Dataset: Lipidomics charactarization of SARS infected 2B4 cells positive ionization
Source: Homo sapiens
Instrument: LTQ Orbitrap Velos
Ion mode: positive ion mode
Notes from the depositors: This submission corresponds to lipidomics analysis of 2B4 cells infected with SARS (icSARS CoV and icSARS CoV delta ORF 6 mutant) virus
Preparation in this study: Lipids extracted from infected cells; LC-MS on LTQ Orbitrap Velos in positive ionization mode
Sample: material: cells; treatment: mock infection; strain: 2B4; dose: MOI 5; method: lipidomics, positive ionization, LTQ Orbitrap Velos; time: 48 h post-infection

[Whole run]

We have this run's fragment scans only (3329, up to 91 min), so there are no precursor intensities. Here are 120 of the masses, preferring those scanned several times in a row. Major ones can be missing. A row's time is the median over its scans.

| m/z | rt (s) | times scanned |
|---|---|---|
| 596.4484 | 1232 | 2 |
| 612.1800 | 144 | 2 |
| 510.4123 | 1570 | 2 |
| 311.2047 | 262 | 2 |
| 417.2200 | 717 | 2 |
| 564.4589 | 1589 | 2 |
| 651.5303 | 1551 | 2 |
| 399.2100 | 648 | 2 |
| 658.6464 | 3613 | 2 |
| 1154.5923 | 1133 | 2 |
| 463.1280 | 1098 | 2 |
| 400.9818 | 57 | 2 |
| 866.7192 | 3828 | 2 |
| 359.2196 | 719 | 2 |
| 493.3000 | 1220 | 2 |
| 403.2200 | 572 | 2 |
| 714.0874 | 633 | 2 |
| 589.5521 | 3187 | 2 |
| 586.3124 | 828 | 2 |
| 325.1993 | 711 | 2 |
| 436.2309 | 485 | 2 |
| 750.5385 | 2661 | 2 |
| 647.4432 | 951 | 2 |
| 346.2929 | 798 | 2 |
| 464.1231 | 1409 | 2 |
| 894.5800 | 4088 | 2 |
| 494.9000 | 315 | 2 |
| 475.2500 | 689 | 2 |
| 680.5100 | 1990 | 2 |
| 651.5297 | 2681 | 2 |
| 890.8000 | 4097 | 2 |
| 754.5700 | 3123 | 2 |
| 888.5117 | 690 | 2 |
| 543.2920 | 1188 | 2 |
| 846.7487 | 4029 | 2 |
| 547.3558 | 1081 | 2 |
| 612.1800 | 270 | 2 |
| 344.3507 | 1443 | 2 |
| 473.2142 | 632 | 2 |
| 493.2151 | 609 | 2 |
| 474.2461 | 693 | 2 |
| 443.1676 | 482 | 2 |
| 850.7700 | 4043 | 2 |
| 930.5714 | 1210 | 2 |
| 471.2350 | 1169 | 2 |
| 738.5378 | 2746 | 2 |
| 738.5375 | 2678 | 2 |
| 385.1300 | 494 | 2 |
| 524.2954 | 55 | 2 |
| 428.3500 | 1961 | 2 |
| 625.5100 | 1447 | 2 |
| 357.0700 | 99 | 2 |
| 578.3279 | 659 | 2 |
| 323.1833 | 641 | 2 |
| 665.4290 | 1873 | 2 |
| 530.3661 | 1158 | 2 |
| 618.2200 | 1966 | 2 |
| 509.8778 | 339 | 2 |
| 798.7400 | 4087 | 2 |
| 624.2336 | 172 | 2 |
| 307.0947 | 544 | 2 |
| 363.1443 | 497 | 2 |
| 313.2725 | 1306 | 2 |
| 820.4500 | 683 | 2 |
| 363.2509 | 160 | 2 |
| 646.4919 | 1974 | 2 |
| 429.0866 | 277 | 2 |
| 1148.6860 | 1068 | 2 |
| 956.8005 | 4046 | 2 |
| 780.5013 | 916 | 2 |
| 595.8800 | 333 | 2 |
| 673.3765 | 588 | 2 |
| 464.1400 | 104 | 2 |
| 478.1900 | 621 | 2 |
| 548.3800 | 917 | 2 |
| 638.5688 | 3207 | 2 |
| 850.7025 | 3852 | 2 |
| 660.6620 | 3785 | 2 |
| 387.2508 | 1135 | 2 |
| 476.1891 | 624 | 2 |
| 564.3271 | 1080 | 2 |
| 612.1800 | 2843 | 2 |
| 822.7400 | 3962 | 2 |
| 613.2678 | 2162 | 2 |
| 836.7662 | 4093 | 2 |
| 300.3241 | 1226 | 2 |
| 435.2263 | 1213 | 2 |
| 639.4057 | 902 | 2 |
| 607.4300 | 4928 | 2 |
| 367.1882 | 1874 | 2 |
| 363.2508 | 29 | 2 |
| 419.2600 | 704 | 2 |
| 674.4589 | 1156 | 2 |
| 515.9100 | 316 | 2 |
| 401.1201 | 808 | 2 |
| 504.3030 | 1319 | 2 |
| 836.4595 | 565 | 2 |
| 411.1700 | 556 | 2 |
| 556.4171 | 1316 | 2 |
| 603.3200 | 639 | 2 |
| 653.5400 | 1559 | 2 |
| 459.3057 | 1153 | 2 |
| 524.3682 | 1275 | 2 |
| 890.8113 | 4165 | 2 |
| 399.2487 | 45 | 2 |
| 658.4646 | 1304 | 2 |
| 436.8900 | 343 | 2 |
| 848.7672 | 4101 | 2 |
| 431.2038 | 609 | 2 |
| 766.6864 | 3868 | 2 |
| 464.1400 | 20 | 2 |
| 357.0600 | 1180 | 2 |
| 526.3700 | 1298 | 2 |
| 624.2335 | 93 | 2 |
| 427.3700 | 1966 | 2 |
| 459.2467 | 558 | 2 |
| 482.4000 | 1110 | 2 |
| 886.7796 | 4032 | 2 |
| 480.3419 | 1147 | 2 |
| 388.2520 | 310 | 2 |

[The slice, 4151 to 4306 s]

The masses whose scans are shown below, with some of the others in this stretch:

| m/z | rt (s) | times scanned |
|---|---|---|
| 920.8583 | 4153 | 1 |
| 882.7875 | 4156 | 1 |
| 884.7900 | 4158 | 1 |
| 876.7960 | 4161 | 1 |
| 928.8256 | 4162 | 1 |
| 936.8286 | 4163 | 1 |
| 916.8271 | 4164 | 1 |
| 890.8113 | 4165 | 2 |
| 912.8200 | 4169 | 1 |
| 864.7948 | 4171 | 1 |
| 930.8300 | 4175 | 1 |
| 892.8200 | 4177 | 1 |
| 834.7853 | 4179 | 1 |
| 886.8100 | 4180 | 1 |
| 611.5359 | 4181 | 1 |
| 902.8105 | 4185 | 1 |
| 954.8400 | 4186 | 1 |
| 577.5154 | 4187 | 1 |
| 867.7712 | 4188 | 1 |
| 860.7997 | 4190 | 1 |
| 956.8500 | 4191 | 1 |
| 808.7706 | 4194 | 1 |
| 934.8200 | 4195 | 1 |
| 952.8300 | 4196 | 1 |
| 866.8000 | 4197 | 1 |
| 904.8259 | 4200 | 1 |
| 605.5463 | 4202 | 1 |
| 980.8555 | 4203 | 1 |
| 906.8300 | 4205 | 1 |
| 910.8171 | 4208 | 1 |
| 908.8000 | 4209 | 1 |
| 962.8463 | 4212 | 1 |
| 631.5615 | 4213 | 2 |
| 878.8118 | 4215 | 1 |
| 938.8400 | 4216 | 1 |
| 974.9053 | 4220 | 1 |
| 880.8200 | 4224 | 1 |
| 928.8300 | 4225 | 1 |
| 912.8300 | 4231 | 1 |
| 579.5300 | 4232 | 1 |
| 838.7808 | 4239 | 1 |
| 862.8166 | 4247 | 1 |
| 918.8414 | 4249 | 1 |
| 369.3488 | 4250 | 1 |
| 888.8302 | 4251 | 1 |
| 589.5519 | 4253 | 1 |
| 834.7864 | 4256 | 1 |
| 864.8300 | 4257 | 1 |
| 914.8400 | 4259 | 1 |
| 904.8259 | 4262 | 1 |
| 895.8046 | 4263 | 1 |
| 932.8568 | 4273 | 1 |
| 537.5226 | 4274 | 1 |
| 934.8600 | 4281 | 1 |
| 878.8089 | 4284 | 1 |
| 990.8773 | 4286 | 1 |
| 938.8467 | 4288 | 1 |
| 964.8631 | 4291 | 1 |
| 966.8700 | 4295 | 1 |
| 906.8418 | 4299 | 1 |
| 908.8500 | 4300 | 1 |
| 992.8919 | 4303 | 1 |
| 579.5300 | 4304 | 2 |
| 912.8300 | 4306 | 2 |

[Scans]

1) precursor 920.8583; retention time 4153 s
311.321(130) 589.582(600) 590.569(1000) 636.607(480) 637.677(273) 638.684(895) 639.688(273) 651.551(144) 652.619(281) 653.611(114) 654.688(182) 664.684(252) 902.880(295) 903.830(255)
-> Tentative composition C58H114NO6+.

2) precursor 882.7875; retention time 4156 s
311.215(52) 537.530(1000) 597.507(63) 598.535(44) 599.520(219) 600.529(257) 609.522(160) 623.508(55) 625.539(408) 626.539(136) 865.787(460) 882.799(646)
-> Tentative composition C57H104NO5+. This scan alone may not settle the call.

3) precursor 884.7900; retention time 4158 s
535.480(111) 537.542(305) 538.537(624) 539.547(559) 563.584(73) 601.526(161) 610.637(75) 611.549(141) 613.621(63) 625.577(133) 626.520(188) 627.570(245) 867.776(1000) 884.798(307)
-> Tentative composition C57H104NO5+. What was isolated is the M+2 isotope of that ion.

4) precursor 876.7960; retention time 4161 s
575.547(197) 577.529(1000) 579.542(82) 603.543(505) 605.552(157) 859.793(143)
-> Ion formula C55H106NO6+; adduct and structure open. This scan alone may not settle the call.

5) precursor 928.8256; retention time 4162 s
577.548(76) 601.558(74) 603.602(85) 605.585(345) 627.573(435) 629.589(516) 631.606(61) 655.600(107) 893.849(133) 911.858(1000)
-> Ion formula C59H110NO6+; adduct and structure open. This scan alone may not settle the call.

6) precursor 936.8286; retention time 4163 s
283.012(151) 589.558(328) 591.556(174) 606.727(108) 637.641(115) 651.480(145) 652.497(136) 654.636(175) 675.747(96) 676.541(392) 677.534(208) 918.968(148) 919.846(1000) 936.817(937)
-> Tentative composition C61H110NO5+. This ion alone may not settle the call. Much of the strong signal is not assigned to this ion.

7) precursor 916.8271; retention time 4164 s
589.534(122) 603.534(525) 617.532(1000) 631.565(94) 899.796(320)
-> Tentative composition C58H110NO6+.
Annotated peaks:
603.534 = C39H71O4+
617.532 = C39H71NO4+•
631.565 = C41H75O4+

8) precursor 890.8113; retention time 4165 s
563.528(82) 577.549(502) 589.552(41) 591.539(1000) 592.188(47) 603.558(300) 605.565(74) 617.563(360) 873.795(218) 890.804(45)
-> Tentative composition C56H108NO6+.

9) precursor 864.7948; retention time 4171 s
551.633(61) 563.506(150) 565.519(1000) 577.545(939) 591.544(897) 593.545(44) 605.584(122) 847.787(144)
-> Tentative composition C54H106NO6+. This scan alone may not settle the call.

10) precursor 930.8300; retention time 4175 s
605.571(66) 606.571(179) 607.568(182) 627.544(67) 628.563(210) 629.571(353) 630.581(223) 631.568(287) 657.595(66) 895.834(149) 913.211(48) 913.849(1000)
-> Tentative composition C59H110NO6+. What was isolated is the M+2 isotope of that ion.

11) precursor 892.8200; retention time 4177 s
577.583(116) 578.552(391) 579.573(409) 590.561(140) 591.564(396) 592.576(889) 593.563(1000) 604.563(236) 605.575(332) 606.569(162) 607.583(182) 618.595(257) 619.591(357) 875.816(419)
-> Tentative composition C56H108NO6+. What was isolated is the M+2 isotope of that ion.

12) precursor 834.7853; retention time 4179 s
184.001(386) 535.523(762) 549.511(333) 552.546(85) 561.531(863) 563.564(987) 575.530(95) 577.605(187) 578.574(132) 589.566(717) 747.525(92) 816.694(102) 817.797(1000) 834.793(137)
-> Tentative composition C53H104NO5+. This scan alone may not settle the call.

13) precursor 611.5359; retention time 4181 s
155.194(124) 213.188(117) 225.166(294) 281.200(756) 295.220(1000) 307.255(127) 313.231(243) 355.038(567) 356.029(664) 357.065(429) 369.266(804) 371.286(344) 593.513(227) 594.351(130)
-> Tentative composition C41H71O3+. Much of the strong signal is not assigned to this ion.

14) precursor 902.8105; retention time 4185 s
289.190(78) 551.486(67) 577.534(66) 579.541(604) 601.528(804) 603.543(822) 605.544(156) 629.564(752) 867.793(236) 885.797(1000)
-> Tentative composition C57H108NO6+. This scan alone may not settle the call.

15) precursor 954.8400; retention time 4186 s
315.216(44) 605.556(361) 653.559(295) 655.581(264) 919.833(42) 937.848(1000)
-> Tentative composition C61H112NO6+.

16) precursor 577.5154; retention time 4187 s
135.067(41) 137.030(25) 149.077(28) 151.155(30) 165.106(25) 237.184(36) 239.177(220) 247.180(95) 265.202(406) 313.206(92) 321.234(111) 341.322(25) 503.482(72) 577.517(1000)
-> Ion formula C37H69O4+; adduct and structure open. This scan alone may not settle the call.

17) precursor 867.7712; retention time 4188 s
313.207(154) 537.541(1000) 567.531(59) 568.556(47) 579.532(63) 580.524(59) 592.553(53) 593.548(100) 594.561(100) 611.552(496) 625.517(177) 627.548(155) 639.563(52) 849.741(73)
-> Tentative composition C57H103O5+. This scan alone may not settle the call.

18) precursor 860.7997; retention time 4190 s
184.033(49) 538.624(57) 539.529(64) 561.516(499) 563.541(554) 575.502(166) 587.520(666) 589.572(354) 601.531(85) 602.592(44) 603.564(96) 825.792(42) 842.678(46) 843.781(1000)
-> Tentative composition C55H106NO5+.

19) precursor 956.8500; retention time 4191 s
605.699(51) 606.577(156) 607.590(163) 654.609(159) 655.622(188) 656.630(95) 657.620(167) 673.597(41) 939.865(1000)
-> Tentative composition C61H112NO6+. What was isolated is the M+2 isotope of that ion.

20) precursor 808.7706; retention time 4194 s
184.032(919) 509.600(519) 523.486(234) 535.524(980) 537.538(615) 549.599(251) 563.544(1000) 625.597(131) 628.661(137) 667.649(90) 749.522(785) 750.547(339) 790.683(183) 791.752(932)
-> Tentative composition C51H102NO5+.

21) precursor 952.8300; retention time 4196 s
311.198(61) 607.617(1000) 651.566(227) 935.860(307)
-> Tentative composition C61H110NO6+.
Annotated peaks:
311.198 = C21H27O2+
607.617 = C44H79+
651.566 = C44H75O3+

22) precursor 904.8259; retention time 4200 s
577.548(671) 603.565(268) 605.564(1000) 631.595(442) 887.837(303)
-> Tentative composition C57H110NO6+. This scan alone may not settle the call.

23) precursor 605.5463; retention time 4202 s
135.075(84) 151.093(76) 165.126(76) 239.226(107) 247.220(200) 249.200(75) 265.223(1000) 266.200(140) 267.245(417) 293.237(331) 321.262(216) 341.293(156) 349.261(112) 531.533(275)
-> Ion formula C39H73O4+; adduct and structure open. This scan alone may not settle the call.

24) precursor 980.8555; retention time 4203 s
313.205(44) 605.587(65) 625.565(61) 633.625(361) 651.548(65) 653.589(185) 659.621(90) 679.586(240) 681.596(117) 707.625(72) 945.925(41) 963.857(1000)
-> Tentative composition C63H114NO6+. This scan alone may not settle the call.
Annotated peaks:
963.857 = C63H113NO5+•

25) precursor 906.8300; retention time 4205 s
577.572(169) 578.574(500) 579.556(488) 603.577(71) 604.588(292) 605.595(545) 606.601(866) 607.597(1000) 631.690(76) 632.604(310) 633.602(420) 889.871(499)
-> Tentative composition C57H110NO6+. What was isolated is the M+2 isotope of that ion.

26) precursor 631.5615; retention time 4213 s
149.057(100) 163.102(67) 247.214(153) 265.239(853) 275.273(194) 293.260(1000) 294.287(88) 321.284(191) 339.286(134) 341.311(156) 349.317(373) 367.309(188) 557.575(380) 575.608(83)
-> Ion formula C41H75O4+; adduct and structure open. This scan alone may not settle the call. Much of the strong signal is not assigned to this ion.

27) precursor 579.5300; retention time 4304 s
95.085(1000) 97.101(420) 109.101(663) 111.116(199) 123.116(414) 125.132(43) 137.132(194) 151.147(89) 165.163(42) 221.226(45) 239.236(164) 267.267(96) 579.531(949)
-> Tentative composition C37H71O4+.
Annotated peaks:
95.085 = C7H11+
97.101 = C7H13+
109.101 = C8H13+
111.116 = C8H15+
123.116 = C9H15+
125.132 = C9H17+
137.132 = C10H17+
151.147 = C11H19+
165.163 = C12H21+
221.226 = C16H29+
239.236 = C16H31O+
267.267 = C18H35O+
579.531 = precursor

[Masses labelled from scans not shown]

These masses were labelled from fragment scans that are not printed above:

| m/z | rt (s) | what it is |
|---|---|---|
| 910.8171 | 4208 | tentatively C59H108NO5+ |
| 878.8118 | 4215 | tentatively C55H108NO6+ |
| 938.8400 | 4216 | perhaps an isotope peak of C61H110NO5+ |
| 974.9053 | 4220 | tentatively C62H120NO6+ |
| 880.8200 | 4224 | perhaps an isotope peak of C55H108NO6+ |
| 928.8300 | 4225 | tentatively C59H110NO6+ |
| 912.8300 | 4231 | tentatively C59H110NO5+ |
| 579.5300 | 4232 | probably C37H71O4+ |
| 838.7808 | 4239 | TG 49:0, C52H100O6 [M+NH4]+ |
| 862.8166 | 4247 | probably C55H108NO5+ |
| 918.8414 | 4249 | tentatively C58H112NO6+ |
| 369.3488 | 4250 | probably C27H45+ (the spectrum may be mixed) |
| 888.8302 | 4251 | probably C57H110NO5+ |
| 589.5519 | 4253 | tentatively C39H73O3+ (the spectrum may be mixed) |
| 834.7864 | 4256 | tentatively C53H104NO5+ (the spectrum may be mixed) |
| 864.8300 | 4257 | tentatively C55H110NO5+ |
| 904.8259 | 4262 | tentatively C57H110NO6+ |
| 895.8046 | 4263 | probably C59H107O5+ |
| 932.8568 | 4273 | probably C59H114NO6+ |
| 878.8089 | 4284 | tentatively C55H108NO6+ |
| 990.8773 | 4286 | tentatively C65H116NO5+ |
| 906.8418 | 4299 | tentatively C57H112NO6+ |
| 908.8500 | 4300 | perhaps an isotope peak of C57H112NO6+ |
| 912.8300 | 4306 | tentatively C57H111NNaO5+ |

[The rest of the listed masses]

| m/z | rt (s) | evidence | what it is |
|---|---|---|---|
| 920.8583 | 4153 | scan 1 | tentatively C58H114NO6+ |
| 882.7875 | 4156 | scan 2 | tentatively C57H104NO5+ |
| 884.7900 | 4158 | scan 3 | perhaps an isotope peak of C57H104NO5+ |
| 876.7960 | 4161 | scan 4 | probably C55H106NO6+ |
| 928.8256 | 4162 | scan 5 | probably C59H110NO6+ |
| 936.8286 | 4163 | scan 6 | tentatively C61H110NO5+ (the spectrum may be mixed) |
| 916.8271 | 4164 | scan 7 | tentatively C58H110NO6+ |
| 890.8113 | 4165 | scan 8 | tentatively C56H108NO6+ |
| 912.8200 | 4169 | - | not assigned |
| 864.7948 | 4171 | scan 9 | tentatively C54H106NO6+ |
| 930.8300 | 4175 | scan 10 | perhaps an isotope peak of C59H110NO6+ |
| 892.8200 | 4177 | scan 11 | perhaps an isotope peak of C56H108NO6+ |
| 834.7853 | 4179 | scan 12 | tentatively C53H104NO5+ |
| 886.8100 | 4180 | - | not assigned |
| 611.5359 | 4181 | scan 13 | tentatively C41H71O3+ (the spectrum may be mixed) |
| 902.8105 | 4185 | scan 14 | tentatively C57H108NO6+ |
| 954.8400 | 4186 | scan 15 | tentatively C61H112NO6+ |
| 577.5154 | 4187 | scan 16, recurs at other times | probably C37H69O4+ (perhaps background, or a peak's tail) |
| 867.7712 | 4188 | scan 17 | tentatively C57H103O5+ |
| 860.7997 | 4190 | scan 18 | tentatively C55H106NO5+ |
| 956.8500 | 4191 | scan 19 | perhaps an isotope peak of C61H112NO6+ |
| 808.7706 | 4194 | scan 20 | tentatively C51H102NO5+ |
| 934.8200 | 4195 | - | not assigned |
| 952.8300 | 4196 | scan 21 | tentatively C61H110NO6+ |
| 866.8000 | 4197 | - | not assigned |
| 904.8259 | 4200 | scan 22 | tentatively C57H110NO6+ |
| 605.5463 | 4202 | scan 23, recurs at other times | probably C39H73O4+ (perhaps background, or a peak's tail) |
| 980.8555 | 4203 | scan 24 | tentatively C63H114NO6+ |
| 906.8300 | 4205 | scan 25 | perhaps an isotope peak of C57H110NO6+ |
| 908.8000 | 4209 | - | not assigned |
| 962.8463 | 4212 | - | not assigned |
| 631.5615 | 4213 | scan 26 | probably C41H75O4+ (the spectrum may be mixed) |
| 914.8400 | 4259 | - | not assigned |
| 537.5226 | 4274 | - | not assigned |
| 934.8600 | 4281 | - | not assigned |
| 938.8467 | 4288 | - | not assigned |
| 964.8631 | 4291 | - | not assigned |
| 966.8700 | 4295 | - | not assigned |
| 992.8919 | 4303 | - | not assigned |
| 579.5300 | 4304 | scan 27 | tentatively C37H71O4+ |